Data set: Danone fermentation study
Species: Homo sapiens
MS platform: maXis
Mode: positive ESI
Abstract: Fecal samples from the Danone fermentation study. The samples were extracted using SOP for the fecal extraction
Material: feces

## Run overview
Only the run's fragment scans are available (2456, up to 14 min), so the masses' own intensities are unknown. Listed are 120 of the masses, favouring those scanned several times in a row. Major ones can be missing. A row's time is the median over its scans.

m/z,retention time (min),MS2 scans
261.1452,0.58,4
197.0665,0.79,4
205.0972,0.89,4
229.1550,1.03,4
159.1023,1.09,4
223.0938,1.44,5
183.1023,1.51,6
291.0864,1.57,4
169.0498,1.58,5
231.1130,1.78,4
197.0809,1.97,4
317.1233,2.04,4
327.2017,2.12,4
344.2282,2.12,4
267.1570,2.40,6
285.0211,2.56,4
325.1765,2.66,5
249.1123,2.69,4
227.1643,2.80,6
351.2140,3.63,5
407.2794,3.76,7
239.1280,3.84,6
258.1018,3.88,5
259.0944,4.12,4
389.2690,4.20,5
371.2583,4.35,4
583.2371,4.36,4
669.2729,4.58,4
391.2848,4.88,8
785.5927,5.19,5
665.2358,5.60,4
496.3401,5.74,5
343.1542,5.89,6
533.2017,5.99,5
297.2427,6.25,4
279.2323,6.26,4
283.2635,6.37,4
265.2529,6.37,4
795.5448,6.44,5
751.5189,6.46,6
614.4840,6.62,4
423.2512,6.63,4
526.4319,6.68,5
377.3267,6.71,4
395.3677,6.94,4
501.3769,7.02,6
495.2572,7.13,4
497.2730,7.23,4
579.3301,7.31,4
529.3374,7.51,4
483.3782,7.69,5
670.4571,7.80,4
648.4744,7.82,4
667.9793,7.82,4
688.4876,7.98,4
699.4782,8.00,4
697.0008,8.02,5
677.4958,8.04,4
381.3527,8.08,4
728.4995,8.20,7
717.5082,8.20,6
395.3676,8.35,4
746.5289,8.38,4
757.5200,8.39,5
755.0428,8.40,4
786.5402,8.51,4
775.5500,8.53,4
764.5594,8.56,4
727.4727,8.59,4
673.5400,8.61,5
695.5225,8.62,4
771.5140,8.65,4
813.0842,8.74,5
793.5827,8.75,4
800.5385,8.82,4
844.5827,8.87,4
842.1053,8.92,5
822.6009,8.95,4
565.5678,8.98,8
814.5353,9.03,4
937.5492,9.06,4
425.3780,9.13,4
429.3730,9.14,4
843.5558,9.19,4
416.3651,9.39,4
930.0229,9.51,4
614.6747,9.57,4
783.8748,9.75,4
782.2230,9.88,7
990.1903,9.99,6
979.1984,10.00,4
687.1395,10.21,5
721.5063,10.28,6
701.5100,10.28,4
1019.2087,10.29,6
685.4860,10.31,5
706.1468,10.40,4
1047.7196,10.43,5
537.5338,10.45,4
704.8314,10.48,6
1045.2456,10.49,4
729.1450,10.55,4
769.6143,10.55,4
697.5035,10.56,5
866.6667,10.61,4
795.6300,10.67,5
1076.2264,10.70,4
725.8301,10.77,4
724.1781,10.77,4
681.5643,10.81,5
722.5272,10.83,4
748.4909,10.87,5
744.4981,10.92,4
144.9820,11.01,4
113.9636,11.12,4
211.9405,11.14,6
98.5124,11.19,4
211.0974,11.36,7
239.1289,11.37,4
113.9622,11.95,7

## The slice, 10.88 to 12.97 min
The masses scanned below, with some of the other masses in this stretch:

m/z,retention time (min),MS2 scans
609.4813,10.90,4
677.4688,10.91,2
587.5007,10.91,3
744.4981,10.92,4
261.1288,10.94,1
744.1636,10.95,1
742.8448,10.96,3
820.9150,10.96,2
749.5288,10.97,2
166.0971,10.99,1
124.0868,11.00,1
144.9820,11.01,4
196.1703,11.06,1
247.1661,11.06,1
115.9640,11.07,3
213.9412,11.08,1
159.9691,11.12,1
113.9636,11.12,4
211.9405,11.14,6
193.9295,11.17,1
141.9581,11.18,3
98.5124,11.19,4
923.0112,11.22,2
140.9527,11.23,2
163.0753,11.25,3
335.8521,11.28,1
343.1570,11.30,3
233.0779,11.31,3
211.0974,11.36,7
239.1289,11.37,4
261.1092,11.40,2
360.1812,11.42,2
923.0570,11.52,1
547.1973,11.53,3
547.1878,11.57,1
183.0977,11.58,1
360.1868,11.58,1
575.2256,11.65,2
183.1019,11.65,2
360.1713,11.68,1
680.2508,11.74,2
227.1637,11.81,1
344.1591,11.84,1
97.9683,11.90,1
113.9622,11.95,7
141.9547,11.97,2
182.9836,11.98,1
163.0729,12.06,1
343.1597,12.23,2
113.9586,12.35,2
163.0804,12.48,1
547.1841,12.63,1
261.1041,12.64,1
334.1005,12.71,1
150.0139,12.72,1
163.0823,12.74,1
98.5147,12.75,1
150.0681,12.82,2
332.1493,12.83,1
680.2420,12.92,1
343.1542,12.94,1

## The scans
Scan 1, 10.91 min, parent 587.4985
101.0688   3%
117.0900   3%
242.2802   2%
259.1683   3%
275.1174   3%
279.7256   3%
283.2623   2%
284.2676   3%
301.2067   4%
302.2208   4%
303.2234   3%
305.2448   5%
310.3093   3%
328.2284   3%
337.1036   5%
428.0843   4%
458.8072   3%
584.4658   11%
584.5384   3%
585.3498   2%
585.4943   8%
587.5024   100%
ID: Ion formula probably C36H68NaO4+. This ion alone may not settle the call.

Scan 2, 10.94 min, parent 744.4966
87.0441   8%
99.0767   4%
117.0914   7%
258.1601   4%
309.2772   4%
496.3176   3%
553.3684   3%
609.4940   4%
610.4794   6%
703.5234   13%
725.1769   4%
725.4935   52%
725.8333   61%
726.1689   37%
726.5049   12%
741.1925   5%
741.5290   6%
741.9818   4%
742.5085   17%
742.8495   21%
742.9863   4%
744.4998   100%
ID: Fragments with one fitting formula: 117.0914 C6H13O2+, 87.0441 C4H7O2+.

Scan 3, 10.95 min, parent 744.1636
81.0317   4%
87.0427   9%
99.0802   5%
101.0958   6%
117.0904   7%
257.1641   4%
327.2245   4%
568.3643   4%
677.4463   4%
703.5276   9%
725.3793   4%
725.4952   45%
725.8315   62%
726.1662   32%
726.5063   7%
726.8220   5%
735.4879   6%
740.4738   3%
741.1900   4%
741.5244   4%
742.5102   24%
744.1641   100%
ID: Fragments with one fitting formula: 101.0958 C6H13O+, 99.0802 C6H11O+.

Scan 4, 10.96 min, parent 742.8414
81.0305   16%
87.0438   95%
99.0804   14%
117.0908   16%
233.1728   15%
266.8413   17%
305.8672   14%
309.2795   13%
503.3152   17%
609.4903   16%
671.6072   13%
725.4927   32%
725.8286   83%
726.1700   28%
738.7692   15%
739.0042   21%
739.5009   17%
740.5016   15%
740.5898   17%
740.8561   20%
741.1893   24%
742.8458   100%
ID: Fragments with one fitting formula: 117.0908 C6H13O2+, 99.0804 C6H11O+, 87.0438 C4H7O2+.

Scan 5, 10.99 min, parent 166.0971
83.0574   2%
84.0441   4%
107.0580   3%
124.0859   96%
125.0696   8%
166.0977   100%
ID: Ion formula probably C8H12N3O+. This scan alone may not settle the call.

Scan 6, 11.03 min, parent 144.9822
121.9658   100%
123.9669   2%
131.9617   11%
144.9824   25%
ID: Likely inorganic or metal-containing ion.

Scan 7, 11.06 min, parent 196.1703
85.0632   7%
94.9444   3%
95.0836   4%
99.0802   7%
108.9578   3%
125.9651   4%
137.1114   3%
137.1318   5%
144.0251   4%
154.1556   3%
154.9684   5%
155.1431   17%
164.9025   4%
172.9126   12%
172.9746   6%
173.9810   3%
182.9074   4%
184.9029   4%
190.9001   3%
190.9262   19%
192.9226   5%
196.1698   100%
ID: Ion formula C12H22NO+; adduct and structure open. This scan alone may not settle the call.

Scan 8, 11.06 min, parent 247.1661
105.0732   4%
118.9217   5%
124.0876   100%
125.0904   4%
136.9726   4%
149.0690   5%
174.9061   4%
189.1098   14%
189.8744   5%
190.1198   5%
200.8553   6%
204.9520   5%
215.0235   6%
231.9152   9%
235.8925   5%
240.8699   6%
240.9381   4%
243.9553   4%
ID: Ion formula C12H19N6+; adduct and structure open. This scan alone may not settle the call.
Peaks:
124.0876 = C6H10N3+ loss of C6H9N3

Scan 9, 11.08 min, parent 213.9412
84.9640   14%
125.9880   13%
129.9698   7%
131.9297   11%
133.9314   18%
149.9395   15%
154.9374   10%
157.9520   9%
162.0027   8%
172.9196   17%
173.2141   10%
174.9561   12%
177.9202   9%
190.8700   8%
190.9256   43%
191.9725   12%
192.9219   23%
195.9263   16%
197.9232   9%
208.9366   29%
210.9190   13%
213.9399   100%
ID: Likely inorganic or metal-containing ion.

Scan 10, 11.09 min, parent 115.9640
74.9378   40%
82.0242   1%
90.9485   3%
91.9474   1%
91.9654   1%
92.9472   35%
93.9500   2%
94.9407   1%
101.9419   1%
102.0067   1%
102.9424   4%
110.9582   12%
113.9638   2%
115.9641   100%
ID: Likely inorganic or metal-containing ion.

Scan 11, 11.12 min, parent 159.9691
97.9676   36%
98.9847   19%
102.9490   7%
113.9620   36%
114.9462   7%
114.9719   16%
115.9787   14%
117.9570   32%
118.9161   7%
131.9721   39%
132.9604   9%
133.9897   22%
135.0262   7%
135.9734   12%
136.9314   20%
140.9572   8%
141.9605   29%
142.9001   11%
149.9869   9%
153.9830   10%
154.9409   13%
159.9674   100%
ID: Likely inorganic or metal-containing ion.

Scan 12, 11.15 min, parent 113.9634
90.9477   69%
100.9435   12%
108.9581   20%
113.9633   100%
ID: Likely iron adduct ion: FeC2H4NO+. This scan alone may not settle the call.

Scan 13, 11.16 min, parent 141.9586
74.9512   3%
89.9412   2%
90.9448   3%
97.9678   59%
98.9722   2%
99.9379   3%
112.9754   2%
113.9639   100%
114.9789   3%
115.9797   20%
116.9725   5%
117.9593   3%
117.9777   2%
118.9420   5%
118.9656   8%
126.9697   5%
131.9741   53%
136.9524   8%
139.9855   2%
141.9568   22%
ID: Likely inorganic or metal-containing ion.

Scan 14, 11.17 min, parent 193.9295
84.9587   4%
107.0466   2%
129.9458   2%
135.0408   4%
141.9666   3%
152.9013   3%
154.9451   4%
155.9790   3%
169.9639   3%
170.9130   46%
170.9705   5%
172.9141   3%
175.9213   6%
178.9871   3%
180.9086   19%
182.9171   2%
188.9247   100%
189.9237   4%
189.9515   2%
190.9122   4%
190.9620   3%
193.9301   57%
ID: Likely inorganic or metal-containing ion.

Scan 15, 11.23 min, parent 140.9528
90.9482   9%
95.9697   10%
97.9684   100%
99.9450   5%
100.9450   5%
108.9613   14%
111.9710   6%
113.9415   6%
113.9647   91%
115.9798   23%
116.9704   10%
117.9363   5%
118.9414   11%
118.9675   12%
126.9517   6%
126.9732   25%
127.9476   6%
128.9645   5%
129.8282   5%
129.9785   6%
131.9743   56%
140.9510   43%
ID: Likely inorganic or metal-containing ion.

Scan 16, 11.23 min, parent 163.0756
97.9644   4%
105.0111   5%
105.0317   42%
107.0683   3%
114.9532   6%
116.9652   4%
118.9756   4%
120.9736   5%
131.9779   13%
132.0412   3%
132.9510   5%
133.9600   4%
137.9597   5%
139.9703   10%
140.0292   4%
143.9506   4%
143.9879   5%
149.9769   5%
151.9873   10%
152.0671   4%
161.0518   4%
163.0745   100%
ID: Ion formula C10H11O2+; adduct and structure open. This scan alone may not settle the call.

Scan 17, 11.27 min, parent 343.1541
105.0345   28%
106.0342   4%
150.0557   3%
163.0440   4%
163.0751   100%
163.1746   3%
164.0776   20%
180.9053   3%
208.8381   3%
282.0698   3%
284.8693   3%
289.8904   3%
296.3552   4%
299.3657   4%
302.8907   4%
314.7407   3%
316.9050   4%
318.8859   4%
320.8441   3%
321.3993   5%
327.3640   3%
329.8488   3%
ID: Likely Di(propylene glycol) dibenzoate, CC(COCC(C)OC(=O)c1ccccc1)OC(=O)c1ccccc1 or a close isomer (C20H22O5, [M+H]+). This scan alone may not settle the call.
Structure candidates for C20H22O5 [M+H]+, most likely first:
Di(propylene glycol) dibenzoate, CC(COCC(C)OC(=O)c1ccccc1)OC(=O)c1ccccc1, p=0.47
2-(2-benzoyloxypropoxy)propyl benzoate, CC(COC(=O)c1ccccc1)OCC(C)OC(=O)c1ccccc1, p=0.07
3-(3-benzoyloxypropoxy)propyl benzoate, O=C(OCCCOCCCOC(=O)c1ccccc1)c1ccccc1, p=0.05
other, p=0.41
Peaks:
105.0345 = C7H5O+
163.0751 = C10H11O2+ loss of C10H12O3

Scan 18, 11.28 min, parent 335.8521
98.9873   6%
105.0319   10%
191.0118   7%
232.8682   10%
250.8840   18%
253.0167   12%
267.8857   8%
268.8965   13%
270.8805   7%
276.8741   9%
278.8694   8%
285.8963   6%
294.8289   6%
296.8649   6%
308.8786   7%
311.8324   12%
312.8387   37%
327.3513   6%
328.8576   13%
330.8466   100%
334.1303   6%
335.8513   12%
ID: Likely inorganic or metal-containing ion.

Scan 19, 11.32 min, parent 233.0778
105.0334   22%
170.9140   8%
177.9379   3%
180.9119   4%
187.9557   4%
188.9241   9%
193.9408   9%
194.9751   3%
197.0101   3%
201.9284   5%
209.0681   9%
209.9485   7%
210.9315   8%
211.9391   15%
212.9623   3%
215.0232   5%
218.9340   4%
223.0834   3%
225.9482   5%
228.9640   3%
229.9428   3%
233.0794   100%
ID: Ion formula probably C11H14NaO4+. This ion alone may not settle the call.

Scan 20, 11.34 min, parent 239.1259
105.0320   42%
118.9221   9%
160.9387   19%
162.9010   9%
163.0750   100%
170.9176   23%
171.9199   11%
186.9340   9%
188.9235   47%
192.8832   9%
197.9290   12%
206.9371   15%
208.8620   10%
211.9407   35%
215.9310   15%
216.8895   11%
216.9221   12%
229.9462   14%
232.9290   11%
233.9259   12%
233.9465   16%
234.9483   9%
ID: Ion formula probably C11H20NaO4+. This scan alone may not settle the call. Much of the strong signal is not assigned to this ion.

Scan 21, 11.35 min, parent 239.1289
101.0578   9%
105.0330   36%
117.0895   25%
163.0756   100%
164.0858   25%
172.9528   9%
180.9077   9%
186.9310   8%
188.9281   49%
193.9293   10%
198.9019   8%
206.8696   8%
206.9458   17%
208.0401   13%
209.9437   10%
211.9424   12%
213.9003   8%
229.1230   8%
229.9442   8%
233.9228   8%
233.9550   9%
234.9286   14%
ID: Ion formula C13H19O4+; adduct and structure open. This scan alone may not settle the call.

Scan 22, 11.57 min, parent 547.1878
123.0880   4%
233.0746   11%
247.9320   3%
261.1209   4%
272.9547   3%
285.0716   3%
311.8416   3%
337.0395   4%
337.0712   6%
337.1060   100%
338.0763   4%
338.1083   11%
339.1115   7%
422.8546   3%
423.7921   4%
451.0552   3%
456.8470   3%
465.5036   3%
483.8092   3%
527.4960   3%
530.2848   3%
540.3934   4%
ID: Ion formula probably C30H31N2O6S+. This scan alone may not settle the call.
Peaks:
233.0746 = C12H13N2OS+
337.0712 = C19H13O6+
337.1060 = C24H17S+

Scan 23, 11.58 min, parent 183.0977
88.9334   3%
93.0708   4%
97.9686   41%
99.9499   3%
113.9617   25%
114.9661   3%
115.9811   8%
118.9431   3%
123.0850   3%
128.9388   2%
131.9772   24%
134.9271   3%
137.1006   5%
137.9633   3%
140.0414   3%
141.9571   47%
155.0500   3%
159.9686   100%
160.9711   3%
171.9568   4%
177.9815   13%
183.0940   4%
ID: Likely inorganic or metal-containing ion.

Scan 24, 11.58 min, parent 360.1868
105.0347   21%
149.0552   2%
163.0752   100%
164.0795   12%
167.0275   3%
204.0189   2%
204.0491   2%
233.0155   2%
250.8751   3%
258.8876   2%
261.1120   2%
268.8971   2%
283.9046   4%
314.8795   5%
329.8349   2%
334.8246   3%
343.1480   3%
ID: Ion formula probably C13H30NO10+. The call may need more than this one scan.
Peaks:
163.0752 = C10H11O2+

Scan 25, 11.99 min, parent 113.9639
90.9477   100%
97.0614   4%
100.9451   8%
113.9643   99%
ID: Likely iron adduct ion: FeC2H4NO+. This scan alone may not settle the call.

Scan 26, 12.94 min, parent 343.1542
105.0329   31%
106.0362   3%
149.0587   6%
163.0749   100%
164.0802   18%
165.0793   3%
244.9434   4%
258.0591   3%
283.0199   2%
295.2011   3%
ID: Ion formula C20H23O5+; adduct and structure open. This ion alone may not settle the call.
Peaks:
105.0329 = C7H5O+
163.0749 = C10H11O2+ loss of C10H12O3

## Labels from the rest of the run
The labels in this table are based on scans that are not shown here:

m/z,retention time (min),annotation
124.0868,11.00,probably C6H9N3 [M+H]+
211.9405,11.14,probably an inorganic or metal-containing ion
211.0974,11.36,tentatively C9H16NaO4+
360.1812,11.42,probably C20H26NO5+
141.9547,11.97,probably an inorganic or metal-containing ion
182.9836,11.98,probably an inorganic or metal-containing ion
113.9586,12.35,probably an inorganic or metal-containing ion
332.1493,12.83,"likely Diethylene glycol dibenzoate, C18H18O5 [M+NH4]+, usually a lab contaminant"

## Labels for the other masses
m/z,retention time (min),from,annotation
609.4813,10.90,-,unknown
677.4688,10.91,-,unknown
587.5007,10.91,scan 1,tentatively C36H68NaO4+
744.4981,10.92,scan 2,unknown
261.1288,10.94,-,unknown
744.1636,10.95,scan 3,unknown
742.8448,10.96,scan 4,unknown
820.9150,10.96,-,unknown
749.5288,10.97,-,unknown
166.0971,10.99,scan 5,tentatively C8H12N3O+
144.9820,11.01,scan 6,probably an inorganic or metal-containing ion
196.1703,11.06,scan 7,probably C12H22NO+
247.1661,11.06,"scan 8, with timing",probably [2M+H]+ of the molecule that gives 124.0868 (C6H9N3)
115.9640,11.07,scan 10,probably an inorganic or metal-containing ion
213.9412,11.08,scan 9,probably an inorganic or metal-containing ion
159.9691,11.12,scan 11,probably an inorganic or metal-containing ion
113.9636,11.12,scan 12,probably an iron adduct ion
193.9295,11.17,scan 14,probably an inorganic or metal-containing ion
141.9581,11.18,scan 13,probably an inorganic or metal-containing ion
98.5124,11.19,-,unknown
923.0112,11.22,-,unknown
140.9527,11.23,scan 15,probably an inorganic or metal-containing ion
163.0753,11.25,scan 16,probably C10H11O2+
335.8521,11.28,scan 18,probably an inorganic or metal-containing ion
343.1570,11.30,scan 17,"likely Di(propylene glycol) dibenzoate or an isomer, C20H22O5 [M+H]+, usually a lab contaminant"
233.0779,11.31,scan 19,tentatively C11H14NaO4+
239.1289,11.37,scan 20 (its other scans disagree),tentatively C11H20NaO4+ (the spectrum may be mixed)
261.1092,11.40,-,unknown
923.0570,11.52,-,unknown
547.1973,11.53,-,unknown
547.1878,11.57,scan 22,tentatively C30H31N2O6S+
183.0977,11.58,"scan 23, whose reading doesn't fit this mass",unknown
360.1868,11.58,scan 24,tentatively C13H30NO10+
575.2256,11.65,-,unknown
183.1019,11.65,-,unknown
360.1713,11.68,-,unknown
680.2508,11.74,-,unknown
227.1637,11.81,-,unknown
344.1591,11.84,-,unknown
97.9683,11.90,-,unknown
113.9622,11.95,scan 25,probably an iron adduct ion
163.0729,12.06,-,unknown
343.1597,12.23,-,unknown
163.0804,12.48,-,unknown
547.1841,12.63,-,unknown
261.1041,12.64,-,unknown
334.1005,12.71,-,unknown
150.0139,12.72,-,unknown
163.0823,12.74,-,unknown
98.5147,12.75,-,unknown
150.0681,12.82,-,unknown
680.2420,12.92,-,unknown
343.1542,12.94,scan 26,probably C20H23O5+

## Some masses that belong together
- At 11.00 min, 2 masses probably come from one molecule, C6H9N3: 124.0868 [M+H]+ and 247.1661 [2M+H]+.